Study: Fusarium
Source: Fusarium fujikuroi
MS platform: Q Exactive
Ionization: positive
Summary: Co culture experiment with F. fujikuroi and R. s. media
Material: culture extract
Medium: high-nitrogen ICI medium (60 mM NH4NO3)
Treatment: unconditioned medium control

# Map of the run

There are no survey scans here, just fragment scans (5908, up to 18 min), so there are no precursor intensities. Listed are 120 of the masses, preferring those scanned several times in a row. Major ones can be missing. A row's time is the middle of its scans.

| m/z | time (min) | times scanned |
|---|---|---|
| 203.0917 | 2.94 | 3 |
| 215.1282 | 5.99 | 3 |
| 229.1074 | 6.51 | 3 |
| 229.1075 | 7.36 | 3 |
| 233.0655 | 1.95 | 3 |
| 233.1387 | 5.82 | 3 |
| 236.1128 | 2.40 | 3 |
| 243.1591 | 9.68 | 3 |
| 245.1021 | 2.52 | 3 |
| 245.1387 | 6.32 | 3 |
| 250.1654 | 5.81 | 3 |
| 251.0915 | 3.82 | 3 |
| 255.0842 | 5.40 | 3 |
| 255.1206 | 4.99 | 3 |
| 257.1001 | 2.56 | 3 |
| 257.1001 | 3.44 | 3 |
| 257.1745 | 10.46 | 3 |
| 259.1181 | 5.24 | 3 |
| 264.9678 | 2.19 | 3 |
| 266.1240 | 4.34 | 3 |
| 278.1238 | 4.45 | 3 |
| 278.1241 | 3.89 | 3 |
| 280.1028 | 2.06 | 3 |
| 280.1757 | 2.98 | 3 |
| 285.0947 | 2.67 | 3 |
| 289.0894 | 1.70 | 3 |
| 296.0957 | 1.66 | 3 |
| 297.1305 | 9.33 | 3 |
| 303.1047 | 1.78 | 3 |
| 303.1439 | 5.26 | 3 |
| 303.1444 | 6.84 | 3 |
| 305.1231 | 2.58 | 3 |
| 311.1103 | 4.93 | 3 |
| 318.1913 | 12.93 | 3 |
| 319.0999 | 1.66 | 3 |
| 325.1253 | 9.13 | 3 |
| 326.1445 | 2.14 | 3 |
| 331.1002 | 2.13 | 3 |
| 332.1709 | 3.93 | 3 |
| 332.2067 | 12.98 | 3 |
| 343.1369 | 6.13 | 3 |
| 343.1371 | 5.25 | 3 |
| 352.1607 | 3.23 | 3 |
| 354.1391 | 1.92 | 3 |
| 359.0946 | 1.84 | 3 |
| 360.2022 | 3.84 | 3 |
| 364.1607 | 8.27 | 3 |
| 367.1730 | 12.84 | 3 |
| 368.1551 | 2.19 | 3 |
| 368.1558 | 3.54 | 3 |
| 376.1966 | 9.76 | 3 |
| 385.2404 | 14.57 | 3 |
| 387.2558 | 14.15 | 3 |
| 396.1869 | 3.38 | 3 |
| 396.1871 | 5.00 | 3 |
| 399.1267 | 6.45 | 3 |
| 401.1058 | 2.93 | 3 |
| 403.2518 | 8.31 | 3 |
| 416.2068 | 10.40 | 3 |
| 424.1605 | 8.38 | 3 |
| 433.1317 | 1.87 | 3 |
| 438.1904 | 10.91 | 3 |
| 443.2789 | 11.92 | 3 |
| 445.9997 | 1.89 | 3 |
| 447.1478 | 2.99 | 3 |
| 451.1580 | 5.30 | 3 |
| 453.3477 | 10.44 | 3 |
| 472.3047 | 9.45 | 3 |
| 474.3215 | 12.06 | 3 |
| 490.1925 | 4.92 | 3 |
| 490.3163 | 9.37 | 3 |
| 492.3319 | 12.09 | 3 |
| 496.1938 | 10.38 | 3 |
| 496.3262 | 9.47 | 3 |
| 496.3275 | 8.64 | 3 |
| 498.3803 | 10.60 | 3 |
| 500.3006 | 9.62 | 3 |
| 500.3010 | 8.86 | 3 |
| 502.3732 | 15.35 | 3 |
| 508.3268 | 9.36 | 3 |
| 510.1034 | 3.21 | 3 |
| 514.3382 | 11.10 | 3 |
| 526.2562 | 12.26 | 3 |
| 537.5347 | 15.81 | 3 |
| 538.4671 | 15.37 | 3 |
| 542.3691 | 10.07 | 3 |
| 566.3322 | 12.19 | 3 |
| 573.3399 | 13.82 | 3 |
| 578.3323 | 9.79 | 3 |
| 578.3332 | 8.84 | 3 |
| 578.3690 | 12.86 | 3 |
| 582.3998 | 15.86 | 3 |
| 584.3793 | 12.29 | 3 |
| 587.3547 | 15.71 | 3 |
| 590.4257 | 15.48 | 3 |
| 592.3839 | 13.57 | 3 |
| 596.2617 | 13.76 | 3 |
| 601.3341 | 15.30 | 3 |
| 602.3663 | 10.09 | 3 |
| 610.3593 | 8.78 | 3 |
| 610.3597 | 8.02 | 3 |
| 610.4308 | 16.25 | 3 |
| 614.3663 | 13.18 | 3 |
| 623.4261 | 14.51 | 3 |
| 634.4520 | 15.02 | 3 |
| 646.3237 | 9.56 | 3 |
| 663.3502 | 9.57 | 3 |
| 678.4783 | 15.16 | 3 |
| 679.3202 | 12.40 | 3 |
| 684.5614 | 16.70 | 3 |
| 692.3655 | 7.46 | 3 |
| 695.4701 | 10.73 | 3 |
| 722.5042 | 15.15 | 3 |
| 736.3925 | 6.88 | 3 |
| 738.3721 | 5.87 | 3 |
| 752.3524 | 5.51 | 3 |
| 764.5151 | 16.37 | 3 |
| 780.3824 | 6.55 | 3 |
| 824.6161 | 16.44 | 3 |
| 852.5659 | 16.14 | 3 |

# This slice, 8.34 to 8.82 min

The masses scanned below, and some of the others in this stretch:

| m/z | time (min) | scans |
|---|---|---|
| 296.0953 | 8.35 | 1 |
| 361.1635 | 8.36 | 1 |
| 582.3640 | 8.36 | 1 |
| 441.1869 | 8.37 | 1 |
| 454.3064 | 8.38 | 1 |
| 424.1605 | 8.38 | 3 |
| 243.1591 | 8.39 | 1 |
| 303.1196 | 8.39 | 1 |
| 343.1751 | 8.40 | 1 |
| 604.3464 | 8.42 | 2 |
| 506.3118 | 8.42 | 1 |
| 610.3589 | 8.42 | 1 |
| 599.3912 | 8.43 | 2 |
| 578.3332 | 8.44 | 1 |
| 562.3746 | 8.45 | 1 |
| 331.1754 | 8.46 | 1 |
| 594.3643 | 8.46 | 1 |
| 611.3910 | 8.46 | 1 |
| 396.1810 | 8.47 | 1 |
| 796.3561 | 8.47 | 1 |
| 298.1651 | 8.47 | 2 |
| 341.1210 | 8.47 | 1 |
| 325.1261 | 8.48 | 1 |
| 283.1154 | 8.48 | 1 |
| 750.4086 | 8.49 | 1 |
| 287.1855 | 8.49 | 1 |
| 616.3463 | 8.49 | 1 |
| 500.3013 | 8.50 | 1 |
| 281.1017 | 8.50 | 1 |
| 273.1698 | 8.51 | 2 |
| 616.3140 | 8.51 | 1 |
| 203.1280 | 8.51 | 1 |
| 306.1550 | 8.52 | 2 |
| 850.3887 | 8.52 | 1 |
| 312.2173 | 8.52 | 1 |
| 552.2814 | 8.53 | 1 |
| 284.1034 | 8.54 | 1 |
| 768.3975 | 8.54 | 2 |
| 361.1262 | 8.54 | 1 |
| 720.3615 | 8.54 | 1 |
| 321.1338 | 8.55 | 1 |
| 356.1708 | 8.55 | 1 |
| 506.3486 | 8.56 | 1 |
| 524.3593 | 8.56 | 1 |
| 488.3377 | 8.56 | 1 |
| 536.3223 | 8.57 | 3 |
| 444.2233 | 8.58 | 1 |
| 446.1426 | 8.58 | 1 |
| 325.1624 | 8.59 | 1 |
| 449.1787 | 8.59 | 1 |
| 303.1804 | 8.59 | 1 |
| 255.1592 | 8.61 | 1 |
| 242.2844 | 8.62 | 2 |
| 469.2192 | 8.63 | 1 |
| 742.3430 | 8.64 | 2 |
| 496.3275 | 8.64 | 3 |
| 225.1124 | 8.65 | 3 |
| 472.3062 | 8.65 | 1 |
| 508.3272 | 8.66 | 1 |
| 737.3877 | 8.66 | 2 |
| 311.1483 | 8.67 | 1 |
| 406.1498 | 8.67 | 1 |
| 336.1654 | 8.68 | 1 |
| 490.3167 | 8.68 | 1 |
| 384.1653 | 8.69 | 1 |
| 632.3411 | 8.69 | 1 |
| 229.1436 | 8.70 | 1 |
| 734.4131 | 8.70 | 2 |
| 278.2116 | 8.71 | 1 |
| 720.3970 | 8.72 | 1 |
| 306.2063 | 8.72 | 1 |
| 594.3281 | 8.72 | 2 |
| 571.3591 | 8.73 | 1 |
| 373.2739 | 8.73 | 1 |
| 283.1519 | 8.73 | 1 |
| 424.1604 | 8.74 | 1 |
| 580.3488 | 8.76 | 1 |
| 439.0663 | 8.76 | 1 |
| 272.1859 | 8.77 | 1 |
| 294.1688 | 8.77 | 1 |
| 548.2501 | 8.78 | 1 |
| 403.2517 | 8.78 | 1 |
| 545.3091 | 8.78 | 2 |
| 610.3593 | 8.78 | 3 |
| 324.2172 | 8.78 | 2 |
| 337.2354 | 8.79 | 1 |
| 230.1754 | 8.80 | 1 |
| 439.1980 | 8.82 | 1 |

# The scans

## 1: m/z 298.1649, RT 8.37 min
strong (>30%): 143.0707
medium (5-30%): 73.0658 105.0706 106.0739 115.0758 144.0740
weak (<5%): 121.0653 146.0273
Ion C15H24NO5+, likely [M+NH4]+ of C15H20O5; structure open. Confidence 0.85.
Assigned peaks:
- 73.0658 C4H9O+
- 105.0706 C8H9+
- 115.0758 C6H11O2+

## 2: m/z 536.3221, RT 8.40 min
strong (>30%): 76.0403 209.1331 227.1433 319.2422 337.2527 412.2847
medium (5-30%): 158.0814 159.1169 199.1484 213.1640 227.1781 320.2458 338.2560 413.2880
Small ions: 159.1169 C12H15+, 76.0403 C2H6NO2+.

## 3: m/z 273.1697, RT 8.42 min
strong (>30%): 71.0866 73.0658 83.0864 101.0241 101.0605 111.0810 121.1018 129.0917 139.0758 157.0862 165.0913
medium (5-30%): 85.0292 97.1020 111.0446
Tentative composition C14H25O5+. This ion alone may not settle the call. Confidence 0.75.
Assigned peaks:
- 71.0866 C5H11+
- 73.0658 C4H9O+
- 83.0864 C6H11+
- 85.0292 C4H5O2+
- 97.1020 C7H13+
- 101.0241 C4H5O3+
- 101.0605 C5H9O2+
- 111.0446 C6H7O2+
- 111.0810 C7H11O+
- 121.1018 C9H13+
- 129.0917 C7H13O2+
- 139.0758 C8H11O2+
- 157.0862 C8H13O3+

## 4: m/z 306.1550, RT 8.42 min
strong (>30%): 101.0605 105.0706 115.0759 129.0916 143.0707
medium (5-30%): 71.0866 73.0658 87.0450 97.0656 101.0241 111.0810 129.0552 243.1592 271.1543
Tentative composition C13H24NO7+. Confidence 0.67.
Assigned peaks:
- 71.0866 C5H11+
- 73.0658 C4H9O+
- 87.0450 C4H7O2+
- 97.0656 C6H9O+
- 101.0241 C4H5O3+
- 101.0605 C5H9O2+
- 105.0706 C8H9+
- 111.0810 C7H11O+
- 115.0759 C6H11O2+
- 129.0552 C6H9O3+
- 129.0916 C7H13O2+

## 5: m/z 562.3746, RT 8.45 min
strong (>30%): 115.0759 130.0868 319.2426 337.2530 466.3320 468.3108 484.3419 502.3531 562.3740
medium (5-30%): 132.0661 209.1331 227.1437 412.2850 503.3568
Small ions: 132.0661 C5H10NO3+, 115.0759 C6H11O2+.

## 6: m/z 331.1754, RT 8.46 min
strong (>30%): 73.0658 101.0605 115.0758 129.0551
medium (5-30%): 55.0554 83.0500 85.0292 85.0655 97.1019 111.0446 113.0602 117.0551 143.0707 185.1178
Tentative composition C16H27O7+. This ion alone may not settle the call. Confidence 0.90.
Assigned peaks:
- 55.0554 C4H7+
- 73.0658 C4H9O+
- 83.0500 C5H7O+
- 85.0292 C4H5O2+
- 85.0655 C5H9O+
- 97.1019 C7H13+
- 101.0605 C5H9O2+
- 111.0446 C6H7O2+
- 113.0602 C6H9O2+
- 115.0758 C6H11O2+
- 117.0551 C5H9O3+
- 129.0551 C6H9O3+
- 185.1178 C10H17O3+

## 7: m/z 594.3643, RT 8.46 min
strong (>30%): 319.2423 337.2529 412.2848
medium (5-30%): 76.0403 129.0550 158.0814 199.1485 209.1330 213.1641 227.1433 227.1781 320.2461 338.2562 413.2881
Ion C32H52NO9+, likely [M+H]+ of C32H51NO9; structure open. Confidence 0.79.
Assigned peaks:
- 76.0403 C2H6NO2+
- 129.0550 C6H9O3+
- 158.0814 C7H12NO3+
- 199.1485 C15H19+
- 209.1330 C16H17+
- 213.1641 C16H21+
- 227.1433 C16H19O+
- 319.2423 C24H31+
- 337.2529 C24H33O+
- 412.2848 C26H38NO3+

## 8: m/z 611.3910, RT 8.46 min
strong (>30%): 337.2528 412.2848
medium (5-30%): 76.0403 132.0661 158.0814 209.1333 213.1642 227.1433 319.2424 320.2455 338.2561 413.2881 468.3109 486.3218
Elutes with scan 7, and the two masses fit one molecule, C32H51NO9, as [M+H]+ there and [M+NH4]+ here. So this ion is probably C32H55N2O9+.
Assigned peaks:
- 76.0403 C2H6NO2+
- 132.0661 C5H10NO3+
- 158.0814 C7H12NO3+
- 209.1333 C16H17+
- 213.1642 C16H21+
- 227.1433 C16H19O+
- 319.2424 C24H31+
- 412.2848 C23H40O6+•
- 468.3109 C29H42NO4+
- 486.3218 C29H44NO5+

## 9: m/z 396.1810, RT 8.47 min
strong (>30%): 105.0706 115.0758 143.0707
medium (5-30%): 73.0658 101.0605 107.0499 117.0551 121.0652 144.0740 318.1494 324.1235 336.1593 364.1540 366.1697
Tentative composition C23H26NO5+. A better scan would help confirm this. Confidence 0.87.
Assigned peaks:
- 73.0658 C4H9O+
- 101.0605 C5H9O2+
- 105.0706 C8H9+
- 107.0499 C7H7O+
- 115.0758 C6H11O2+
- 117.0551 C5H9O3+
- 121.0652 C8H9O+
- 318.1494 C21H20NO2+ (C2H6O3 lost)
- 324.1235 C19H18NO4+ (C4H8O lost)
- 336.1593 C21H22NO3+ (C2H4O2 lost)
- 364.1540 C22H22NO4+ (CH4O lost)
- 366.1697 C22H24NO4+ (CH2O lost)

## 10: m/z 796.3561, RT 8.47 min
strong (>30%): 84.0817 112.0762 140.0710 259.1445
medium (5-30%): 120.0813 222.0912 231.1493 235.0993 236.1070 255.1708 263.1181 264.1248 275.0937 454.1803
Small ions: 120.0813 C8H10N+, 112.0762 C6H10NO+, 84.0817 C5H10N+. Often a marker: 84.0817 (lysine or pipecolate immonium); isomers are possible.

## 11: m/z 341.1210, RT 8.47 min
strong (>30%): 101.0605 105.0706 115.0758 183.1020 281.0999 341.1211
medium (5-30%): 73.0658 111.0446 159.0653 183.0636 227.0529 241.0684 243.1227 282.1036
Ion C14H22NaO8+, likely [M+Na]+ of C14H22O8; structure open. Confidence 0.76.
Assigned peaks:
- 73.0658 C4H9O+
- 101.0605 C5H9O2+
- 105.0706 C8H9+
- 111.0446 C6H7O2+
- 115.0758 C6H11O2+
- 159.0653 C7H11O4+
- 183.0636 C7H12NaO4+
- 183.1020 C10H15O3+
- 227.0529 C8H12NaO6+
- 241.0684 C9H14NaO6+
- 243.1227 C12H19O5+ (C2H3NaO3 lost)
- 281.0999 C12H18NaO6+ (C2H4O2 lost)
- 341.1211 C14H22NaO8+ (precursor)

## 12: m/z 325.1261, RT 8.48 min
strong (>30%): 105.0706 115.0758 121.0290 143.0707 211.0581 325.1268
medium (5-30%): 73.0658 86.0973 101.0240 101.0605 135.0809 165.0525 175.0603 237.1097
Ion C14H22NaO7+, likely [M+Na]+ of C14H22O7; structure open. Confidence 0.87.
Assigned peaks:
- 73.0658 C4H9O+
- 101.0240 C4H5O3+
- 101.0605 C5H9O2+
- 105.0706 C8H9+
- 115.0758 C6H11O2+
- 121.0290 C7H5O2+
- 135.0809 C9H11O+
- 165.0525 C7H10NaO3+
- 175.0603 C7H11O5+
- 211.0581 C8H12NaO5+
- 237.1097 C11H18NaO4+ (C3H4O3 lost)
- 325.1268 C14H22NaO7+ (precursor)

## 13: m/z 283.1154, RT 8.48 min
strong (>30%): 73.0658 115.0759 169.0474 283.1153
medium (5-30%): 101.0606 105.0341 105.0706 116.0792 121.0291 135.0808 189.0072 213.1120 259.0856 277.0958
Ion C12H20NaO6+, likely [M+Na]+ of C12H20O6; structure open. A better scan would help confirm this. Confidence 0.79.
Assigned peaks:
- 73.0658 C4H9O+
- 101.0606 C5H9O2+
- 105.0341 C7H5O+
- 105.0706 C8H9+
- 115.0759 C6H11O2+
- 121.0291 C7H5O2+
- 135.0808 C9H11O+
- 169.0474 C6H10NaO4+
- 213.1120 C11H17O4+ (CH3NaO2 lost)
- 283.1153 C12H20NaO6+ (precursor)

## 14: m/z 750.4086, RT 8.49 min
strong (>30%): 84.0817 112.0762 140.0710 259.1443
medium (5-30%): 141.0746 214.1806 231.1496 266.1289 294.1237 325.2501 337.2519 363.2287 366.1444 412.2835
Small ions: 112.0762 C6H10NO+, 84.0817 C5H10N+. Often a marker: 84.0817 (lysine or pipecolate immonium); isomers are possible.

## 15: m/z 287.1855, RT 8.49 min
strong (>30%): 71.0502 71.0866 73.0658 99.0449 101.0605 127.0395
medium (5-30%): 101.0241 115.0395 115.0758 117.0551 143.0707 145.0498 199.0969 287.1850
Tentative formulas, best first: C15H27O5+, score 0.84. The first would be C15H26O5 as [M+H]+. Assuming C15H27O5+: fragments: 199.0969 C10H15O4+, 145.0498 C6H9O4+, 127.0395 C6H7O3+, 117.0551 C5H9O3+, 115.0758 C6H11O2+, 115.0395 C5H7O3+, 101.0605 C5H9O2+, 101.0241 C4H5O3+, 99.0449 C5H7O2+, 73.0658 C4H9O+, 71.0866 C5H11+, 71.0502 C4H7O+.

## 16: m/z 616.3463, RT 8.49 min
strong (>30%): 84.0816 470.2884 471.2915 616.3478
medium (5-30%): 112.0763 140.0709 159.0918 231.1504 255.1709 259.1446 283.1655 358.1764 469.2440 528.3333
Comes out with scan 7, and the two masses fit one molecule, C32H51NO9, as [M+H]+ there and [M+Na]+ here. The ion is then C32H51NNaO9+.
Assigned peaks:
- 84.0816 C5H10N+
- 112.0763 C6H10NO+
- 140.0709 C7H10NO2+
- 470.2884 C26H41NNaO5+
- 616.3478 C32H51NNaO9+ (precursor)

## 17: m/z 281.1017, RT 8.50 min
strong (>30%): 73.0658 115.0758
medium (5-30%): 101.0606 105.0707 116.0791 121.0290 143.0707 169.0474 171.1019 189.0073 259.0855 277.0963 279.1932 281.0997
Ion C14H17O6+, likely [M+H]+ of C14H16O6; structure open. Confidence 0.98.
Assigned peaks:
- 73.0658 C4H9O+
- 101.0606 C5H9O2+
- 105.0707 C8H9+
- 115.0758 C6H11O2+
- 121.0290 C7H5O2+
- 281.0997 C14H17O6+ (precursor)

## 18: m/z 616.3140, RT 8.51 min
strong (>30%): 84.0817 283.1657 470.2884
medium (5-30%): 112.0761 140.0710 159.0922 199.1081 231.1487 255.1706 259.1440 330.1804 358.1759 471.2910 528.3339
Small ions: 159.0922 C10H11N2+, 84.0817 C5H10N+. Often a marker: 84.0817 (lysine or pipecolate immonium); isomers are possible.

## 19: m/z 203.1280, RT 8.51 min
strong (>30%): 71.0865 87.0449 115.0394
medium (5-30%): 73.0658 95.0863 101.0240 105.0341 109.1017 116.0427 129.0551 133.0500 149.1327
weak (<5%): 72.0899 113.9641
Ion C10H19O4+, likely [M+H]+ of C10H18O4; structure open. Confidence 0.95.
Assigned peaks:
- 71.0865 C5H11+
- 73.0658 C4H9O+
- 87.0449 C4H7O2+
- 95.0863 C7H11+
- 101.0240 C4H5O3+
- 105.0341 C7H5O+
- 109.1017 C8H13+ (C2H6O4 lost)
- 115.0394 C5H7O3+ (C5H12O lost)
- 129.0551 C6H9O3+ (C4H10O lost)
- 133.0500 C5H9O4+ (C5H10 lost)

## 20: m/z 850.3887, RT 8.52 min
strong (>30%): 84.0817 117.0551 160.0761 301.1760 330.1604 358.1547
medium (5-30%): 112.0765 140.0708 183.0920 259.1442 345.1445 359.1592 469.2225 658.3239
Small ions: 117.0551 C5H9O3+, 112.0765 C6H10NO+, 84.0817 C5H10N+. Often a marker: 84.0817 (lysine or pipecolate immonium); isomers are possible.

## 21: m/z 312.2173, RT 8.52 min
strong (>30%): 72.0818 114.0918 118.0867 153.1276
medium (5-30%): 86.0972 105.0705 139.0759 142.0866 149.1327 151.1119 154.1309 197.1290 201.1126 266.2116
Ion C17H30NO4+, likely [M+H]+ of C17H29NO4; structure open. Confidence 0.95. Likely class: Carboxylic acids and derivatives.
Candidates for C17H29NO4 [M+H]+, with the chance of each:
- CCCCCC1C(=O)CCC1CC(=O)NC(C(=O)O)C(C)C (in silico) (0.19)
- other (0.81)
Assigned peaks:
- 72.0818 C4H10N+
- 86.0972 C5H12N+
- 105.0705 C8H9+
- 114.0918 C6H12NO+
- 118.0867 C5H12NO2+
- 139.0759 C8H11O2+
- 142.0866 C7H12NO2+
- 149.1327 C11H17+
- 151.1119 C10H15O+
- 153.1276 C10H17O+
- 201.1126 C10H17O4+
- 266.2116 C16H28NO2+ (CH2O2 lost)

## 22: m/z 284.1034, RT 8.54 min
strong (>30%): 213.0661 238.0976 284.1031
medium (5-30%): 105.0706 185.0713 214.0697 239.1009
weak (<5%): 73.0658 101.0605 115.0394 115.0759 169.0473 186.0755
Ion C15H14N3O3+, likely [M+H]+ of C15H13N3O3; structure open. Confidence 0.98.
Candidates for C15H13N3O3 [M+H]+, with the chance of each:
- 2-(9H-pyrido[3,4-b]indole-3-carbonylamino)propanoic acid, CC(NC(=O)c1cc2c(cn1)[nH]c1ccccc12)C(=O)O (0.28)
- CC(NC(=O)c1nccc2c1[nH]c1ccccc12)C(=O)O (in silico) (0.05)
- other (0.67)
Assigned peaks:
- 101.0605 C5H9O2+
- 105.0706 C8H9+
- 185.0713 C11H9N2O+ (C4H5NO2 lost)
- 213.0661 C12H9N2O2+ (C3H5NO lost)
- 238.0976 C14H12N3O+ (CH2O2 lost)
- 284.1031 C15H14N3O3+ (precursor)

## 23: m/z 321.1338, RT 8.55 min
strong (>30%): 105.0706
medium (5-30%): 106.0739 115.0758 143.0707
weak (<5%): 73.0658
Ion C17H21O6+, likely [M+H]+ of C17H20O6; structure open. Confidence 0.75.
Assigned peaks:
- 105.0706 C8H9+
- 115.0758 C6H11O2+

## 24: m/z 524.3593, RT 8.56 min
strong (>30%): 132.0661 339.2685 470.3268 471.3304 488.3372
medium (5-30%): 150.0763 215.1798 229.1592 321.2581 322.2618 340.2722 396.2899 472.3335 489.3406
Ion C29H50NO7+, likely [M+H]+ of C29H49NO7; structure open. Confidence 0.93. Likely class: Steroids and steroid derivatives.
Candidates for C29H49NO7 [M+H]+, with the chance of each:
- CC(CCC(=O)NCC(=O)OCC(O)CO)C1CCC2C3CCC4CC(O)CCC4(C)C3CC(O)C12C (in silico) (0.21)
- other (0.79)
Assigned peaks:
- 132.0661 C5H10NO3+
- 150.0763 C5H12NO4+
- 215.1798 C16H23+
- 229.1592 C16H21O+
- 396.2899 C26H38NO2+
- 470.3268 C29H44NO4+ (3 H2O lost)
- 488.3372 C29H46NO5+ (2 H2O lost)

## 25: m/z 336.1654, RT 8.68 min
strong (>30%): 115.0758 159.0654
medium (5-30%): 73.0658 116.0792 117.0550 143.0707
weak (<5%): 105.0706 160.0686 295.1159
Ion C14H26NO8+, likely [M+NH4]+ of C14H22O8; structure open. Confidence 0.94.
Assigned peaks:
- 73.0658 C4H9O+
- 115.0758 C6H11O2+
- 117.0550 C5H9O3+
- 159.0654 C7H11O4+

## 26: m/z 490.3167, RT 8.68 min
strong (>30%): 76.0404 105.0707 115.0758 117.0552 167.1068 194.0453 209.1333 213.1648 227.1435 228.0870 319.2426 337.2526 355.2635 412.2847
The ion is C28H44NO6+. Confidence 0.97. Likely class: Steroids and steroid derivatives.
Assigned peaks:
- 76.0404 C2H6NO2+
- 105.0707 C8H9+
- 115.0758 C6H11O2+
- 117.0552 C5H9O3+
- 167.1068 C10H15O2+
- 194.0453 C9H8NO4+
- 209.1333 C16H17+
- 213.1648 C16H21+
- 227.1435 C16H19O+
- 228.0870 C10H14NO5+
- 337.2526 C24H33O+
- 355.2635 C24H35O2+
- 412.2847 C26H38NO3+ (C2H6O3 lost)

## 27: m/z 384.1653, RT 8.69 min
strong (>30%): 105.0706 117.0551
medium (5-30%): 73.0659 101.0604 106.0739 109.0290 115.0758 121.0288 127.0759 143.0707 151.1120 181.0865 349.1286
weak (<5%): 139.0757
Losses from the precursor: H2O + NH3 to 349.1286. Tentative formulas, best first: C18H26NO8+, score 0.80. The first would be C18H22O8 as [M+NH4]+. Assuming C18H26NO8+: fragment formulas: 349.1286 C18H21O7+, 181.0865 C10H13O3+, 151.1120 C10H15O+, 139.0757 C8H11O2+, 127.0759 C7H11O2+, 121.0288 C7H5O2+, 117.0551 C5H9O3+, 115.0758 C6H11O2+, 109.0290 C6H5O2+, 105.0706 C8H9+, 101.0604 C5H9O2+, 73.0659 C4H9O+.

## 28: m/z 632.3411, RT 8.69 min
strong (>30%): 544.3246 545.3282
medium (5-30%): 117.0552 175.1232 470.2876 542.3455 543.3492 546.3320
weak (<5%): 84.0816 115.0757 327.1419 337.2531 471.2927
Tentative composition C32H51NNaO10+. This ion alone may not settle the call. Confidence 0.74.
Assigned peaks:
- 117.0552 C5H9O3+
- 327.1419 C14H24NaO7+
- 470.2876 C26H41NNaO5+
- 542.3455 C30H49NNaO6+ (C2H2O4 lost)
- 544.3246 C29H47NNaO7+ (C3H4O3 lost)

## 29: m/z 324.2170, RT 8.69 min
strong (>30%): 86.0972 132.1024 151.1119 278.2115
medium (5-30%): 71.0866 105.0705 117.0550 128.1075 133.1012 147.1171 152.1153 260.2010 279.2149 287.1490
Neutral formula C18H29NO4 ([M+H]+); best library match JA-L-Ile, SMILES CCC=CCC1C(=O)CCC1CC(=O)NC(C(=O)O)C(C)CC. A positional isomer or stereoisomer could give the same spectrum. Compound class: Organic acids and derivatives / Carboxylic acids and derivatives.
Assigned peaks:
- 86.0972 C5H12N+
- 105.0705 C8H9+
- 128.1075 C7H14NO+
- 132.1024 C6H14NO2+
- 133.1012 C10H13+
- 147.1171 C11H15+
- 151.1119 C10H15O+
- 260.2010 C17H26NO+ (CH2O2 + H2O lost)
- 278.2115 C17H28NO2+ (CH2O2 lost)

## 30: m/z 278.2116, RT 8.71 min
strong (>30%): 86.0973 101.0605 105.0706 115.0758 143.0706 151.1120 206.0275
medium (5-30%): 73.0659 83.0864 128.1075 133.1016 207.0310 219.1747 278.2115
The ion is C17H28NO2+. Confidence 0.99.
Assigned peaks:
- 73.0659 C4H9O+
- 83.0864 C6H11+
- 86.0973 C5H12N+
- 101.0605 C5H9O2+
- 105.0706 C8H9+
- 115.0758 C6H11O2+
- 128.1075 C7H14NO+
- 133.1016 C10H13+
- 151.1120 C10H15O+
- 219.1747 C15H23O+ (C2H5NO lost)
- 278.2115 C17H28NO2+ (precursor)

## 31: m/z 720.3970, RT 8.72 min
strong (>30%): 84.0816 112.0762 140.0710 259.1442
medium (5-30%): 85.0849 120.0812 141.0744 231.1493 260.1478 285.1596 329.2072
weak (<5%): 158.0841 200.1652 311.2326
Small ions: 120.0812 C8H10N+, 112.0762 C6H10NO+, 84.0816 C5H10N+. Often a marker: 84.0816 (lysine or pipecolate immonium); isomers are possible.

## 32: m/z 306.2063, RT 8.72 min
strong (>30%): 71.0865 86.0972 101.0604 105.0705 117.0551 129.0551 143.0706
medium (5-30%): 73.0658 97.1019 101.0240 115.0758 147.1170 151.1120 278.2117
Comes out with scan 29, and the two masses fit one molecule, C18H29NO4, as [M+H]+ there and [M+H-H2O]+ here. That would make the ion C18H28NO3+.
Assigned peaks:
- 71.0865 C5H11+
- 73.0658 C4H9O+
- 86.0972 C5H12N+
- 97.1019 C7H13+
- 101.0240 C4H5O3+
- 101.0604 C5H9O2+
- 105.0705 C8H9+
- 115.0758 C6H11O2+
- 117.0551 C5H9O3+
- 129.0551 C6H9O3+
- 147.1170 C11H15+
- 151.1120 C10H15O+
- 278.2117 C17H28NO2+ (CO lost)

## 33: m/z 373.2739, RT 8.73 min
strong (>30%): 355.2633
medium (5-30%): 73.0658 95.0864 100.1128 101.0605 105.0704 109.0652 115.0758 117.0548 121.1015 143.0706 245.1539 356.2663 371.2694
The ion is C24H37O3+. Confidence 1.00. Likely class: Steroids and steroid derivatives.
Assigned peaks:
- 73.0658 C4H9O+
- 95.0864 C7H11+
- 101.0605 C5H9O2+
- 105.0704 C8H9+
- 109.0652 C7H9O+
- 115.0758 C6H11O2+
- 117.0548 C5H9O3+
- 121.1015 C9H13+
- 245.1539 C16H21O2+
- 355.2633 C24H35O2+ (H2O lost)

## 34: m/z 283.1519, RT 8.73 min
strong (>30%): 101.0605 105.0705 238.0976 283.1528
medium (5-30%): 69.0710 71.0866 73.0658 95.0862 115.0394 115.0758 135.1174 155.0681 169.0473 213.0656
Tentative composition C13H24NaO5+. The call may need more than this one scan. Confidence 0.57.
Assigned peaks:
- 69.0710 C5H9+
- 71.0866 C5H11+
- 73.0658 C4H9O+
- 95.0862 C7H11+
- 101.0605 C5H9O2+
- 105.0705 C8H9+
- 115.0394 C5H7O3+
- 115.0758 C6H11O2+
- 135.1174 C10H15+
- 155.0681 C6H12NaO3+
- 169.0473 C6H10NaO4+
- 283.1528 C13H24NaO5+ (precursor)

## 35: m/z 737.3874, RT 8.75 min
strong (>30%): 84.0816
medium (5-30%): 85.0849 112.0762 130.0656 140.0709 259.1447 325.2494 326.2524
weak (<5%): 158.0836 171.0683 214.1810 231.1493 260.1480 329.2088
Small ions: 130.0656 C9H8N+, 112.0762 C6H10NO+, 84.0816 C5H10N+. Often a marker: 84.0816 (lysine or pipecolate immonium); isomers are possible.

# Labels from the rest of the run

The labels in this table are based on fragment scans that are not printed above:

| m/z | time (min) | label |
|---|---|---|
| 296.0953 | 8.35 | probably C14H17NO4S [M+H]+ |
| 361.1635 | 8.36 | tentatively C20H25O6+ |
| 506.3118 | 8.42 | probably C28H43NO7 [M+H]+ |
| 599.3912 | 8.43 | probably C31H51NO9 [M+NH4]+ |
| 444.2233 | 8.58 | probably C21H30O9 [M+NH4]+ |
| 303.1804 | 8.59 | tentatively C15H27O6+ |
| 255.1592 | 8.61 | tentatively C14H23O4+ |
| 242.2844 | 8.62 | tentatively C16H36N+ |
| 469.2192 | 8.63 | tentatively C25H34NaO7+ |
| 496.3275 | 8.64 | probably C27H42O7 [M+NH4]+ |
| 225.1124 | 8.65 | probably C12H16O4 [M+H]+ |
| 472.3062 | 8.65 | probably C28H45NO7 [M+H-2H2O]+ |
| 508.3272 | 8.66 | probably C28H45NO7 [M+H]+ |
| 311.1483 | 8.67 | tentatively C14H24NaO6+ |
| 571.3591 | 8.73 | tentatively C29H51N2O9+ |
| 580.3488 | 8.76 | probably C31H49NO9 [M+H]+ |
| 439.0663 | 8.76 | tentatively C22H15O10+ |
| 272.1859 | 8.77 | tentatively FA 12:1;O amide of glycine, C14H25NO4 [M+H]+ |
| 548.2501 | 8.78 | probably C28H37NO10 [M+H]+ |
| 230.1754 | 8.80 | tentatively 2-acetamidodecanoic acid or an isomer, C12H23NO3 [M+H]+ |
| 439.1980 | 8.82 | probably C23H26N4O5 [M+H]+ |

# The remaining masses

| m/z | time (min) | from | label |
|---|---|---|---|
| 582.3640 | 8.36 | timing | probably [M+H]+ of the molecule that gives 599.3912 (C31H51NO9) |
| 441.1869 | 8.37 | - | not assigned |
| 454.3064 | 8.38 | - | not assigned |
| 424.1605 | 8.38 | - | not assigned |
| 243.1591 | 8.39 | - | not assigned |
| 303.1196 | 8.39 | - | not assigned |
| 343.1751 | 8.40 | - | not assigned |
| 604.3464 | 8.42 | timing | probably [M+Na]+ of the molecule that gives 599.3912 (C31H51NO9) |
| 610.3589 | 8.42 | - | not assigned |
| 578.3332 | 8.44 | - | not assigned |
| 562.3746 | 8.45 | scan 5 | not assigned |
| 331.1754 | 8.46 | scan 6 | tentatively C16H27O7+ |
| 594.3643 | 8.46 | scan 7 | probably C32H51NO9 [M+H]+ |
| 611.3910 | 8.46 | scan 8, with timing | probably [M+NH4]+ of the molecule that gives 594.3643 (C32H51NO9) |
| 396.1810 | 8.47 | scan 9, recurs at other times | tentatively C23H26NO5+ (perhaps background, or a peak's tail) |
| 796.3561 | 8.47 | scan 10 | not assigned |
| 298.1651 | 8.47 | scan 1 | probably C15H20O5 [M+NH4]+ |
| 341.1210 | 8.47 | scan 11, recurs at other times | probably C14H22O8 [M+Na]+ (perhaps background, or a peak's tail) |
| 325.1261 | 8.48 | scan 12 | probably C14H22O7 [M+Na]+ |
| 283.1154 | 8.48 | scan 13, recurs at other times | probably C12H20O6 [M+Na]+ (perhaps background, or a peak's tail) |
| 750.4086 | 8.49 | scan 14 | not assigned |
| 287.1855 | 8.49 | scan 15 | not assigned |
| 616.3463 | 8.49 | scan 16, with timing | probably [M+Na]+ of the molecule that gives 594.3643 (C32H51NO9) |
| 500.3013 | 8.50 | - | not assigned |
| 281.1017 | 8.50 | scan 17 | probably C14H16O6 [M+H]+ |
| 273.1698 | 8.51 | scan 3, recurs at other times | tentatively C14H25O5+ (perhaps background, or a peak's tail) |
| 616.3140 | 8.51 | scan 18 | not assigned |
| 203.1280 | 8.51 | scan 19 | probably C10H18O4 [M+H]+ |
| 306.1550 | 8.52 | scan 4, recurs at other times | tentatively C13H24NO7+ (perhaps background, or a peak's tail) |
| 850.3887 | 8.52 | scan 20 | not assigned |
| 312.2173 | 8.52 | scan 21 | probably C17H29NO4 [M+H]+ |
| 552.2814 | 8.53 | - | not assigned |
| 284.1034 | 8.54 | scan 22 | probably C15H13N3O3 [M+H]+ |
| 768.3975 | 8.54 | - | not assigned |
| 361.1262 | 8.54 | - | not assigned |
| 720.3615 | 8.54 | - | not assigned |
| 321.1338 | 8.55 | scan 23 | probably C17H20O6 [M+H]+ |
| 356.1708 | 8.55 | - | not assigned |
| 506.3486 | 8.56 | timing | probably [M+H-H2O]+ of the molecule that gives 524.3593 (C29H49NO7) |
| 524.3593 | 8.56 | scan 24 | probably C29H49NO7 [M+H]+ |
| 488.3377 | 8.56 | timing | probably [M+H-2H2O]+ of the molecule that gives 524.3593 (C29H49NO7) |
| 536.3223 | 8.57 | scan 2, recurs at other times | not assigned (perhaps background, or a peak's tail) |
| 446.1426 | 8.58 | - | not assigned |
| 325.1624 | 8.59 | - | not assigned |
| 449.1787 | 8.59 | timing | probably [M+Na]+ of the molecule that gives 444.2233 (C21H30O9) |
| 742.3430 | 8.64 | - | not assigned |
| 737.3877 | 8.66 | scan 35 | not assigned |
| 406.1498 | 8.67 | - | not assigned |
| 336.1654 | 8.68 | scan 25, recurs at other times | probably C14H22O8 [M+NH4]+ (perhaps background, or a peak's tail) |
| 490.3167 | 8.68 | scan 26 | C28H44NO6+ |
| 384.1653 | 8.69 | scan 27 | not assigned |
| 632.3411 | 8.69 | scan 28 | tentatively C32H51NNaO10+ |
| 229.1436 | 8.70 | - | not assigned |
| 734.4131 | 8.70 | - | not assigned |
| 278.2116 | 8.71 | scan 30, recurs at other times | C17H28NO2+ (perhaps background, or a peak's tail) |
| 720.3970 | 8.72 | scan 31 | not assigned |
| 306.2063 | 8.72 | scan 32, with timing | probably [M+H-H2O]+ of the molecule that gives 324.2172 (putatively JA-L-Ile or an isomer) |
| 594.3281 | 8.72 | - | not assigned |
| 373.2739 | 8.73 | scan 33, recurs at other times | C24H37O3+ (perhaps background, or a peak's tail) |
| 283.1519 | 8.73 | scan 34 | tentatively C13H24NaO5+ |
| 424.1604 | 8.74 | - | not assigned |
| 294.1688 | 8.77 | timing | probably [M+Na]+ of the molecule that gives 272.1859 (tentatively FA 12:1;O amide of glycine) |
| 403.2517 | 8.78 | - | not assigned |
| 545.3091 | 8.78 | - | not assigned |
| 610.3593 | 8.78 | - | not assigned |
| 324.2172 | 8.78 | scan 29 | putatively JA-L-Ile or an isomer, C18H29NO4 [M+H]+ |
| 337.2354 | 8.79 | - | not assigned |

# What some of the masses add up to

- At 8.43 min, 3 masses probably come from one molecule, C31H51NO9: 599.3912 [M+NH4]+, 582.3640 [M+H]+ and 604.3464 [M+Na]+.
- At 8.46 min, 3 masses probably come from one molecule, C32H51NO9: 594.3643 [M+H]+, 616.3463 [M+Na]+ and 611.3910 [M+NH4]+.
- At 8.56 min, 3 masses probably come from one molecule, C29H49NO7: 524.3593 [M+H]+, 506.3486 [M+H-H2O]+ and 488.3377 [M+H-2H2O]+.
- At 8.58 min, 2 masses probably come from one molecule, C21H30O9: 444.2233 [M+NH4]+ and 449.1787 [M+Na]+.
- At 8.77 min, 2 masses probably come from one molecule, tentatively FA 12:1;O amide of glycine (C14H25NO4): 272.1859 [M+H]+ and 294.1688 [M+Na]+.
- At 8.78 min, 2 masses probably come from one molecule, putatively JA-L-Ile or an isomer (C18H29NO4): 324.2172 [M+H]+ and 306.2063 [M+H-H2O]+.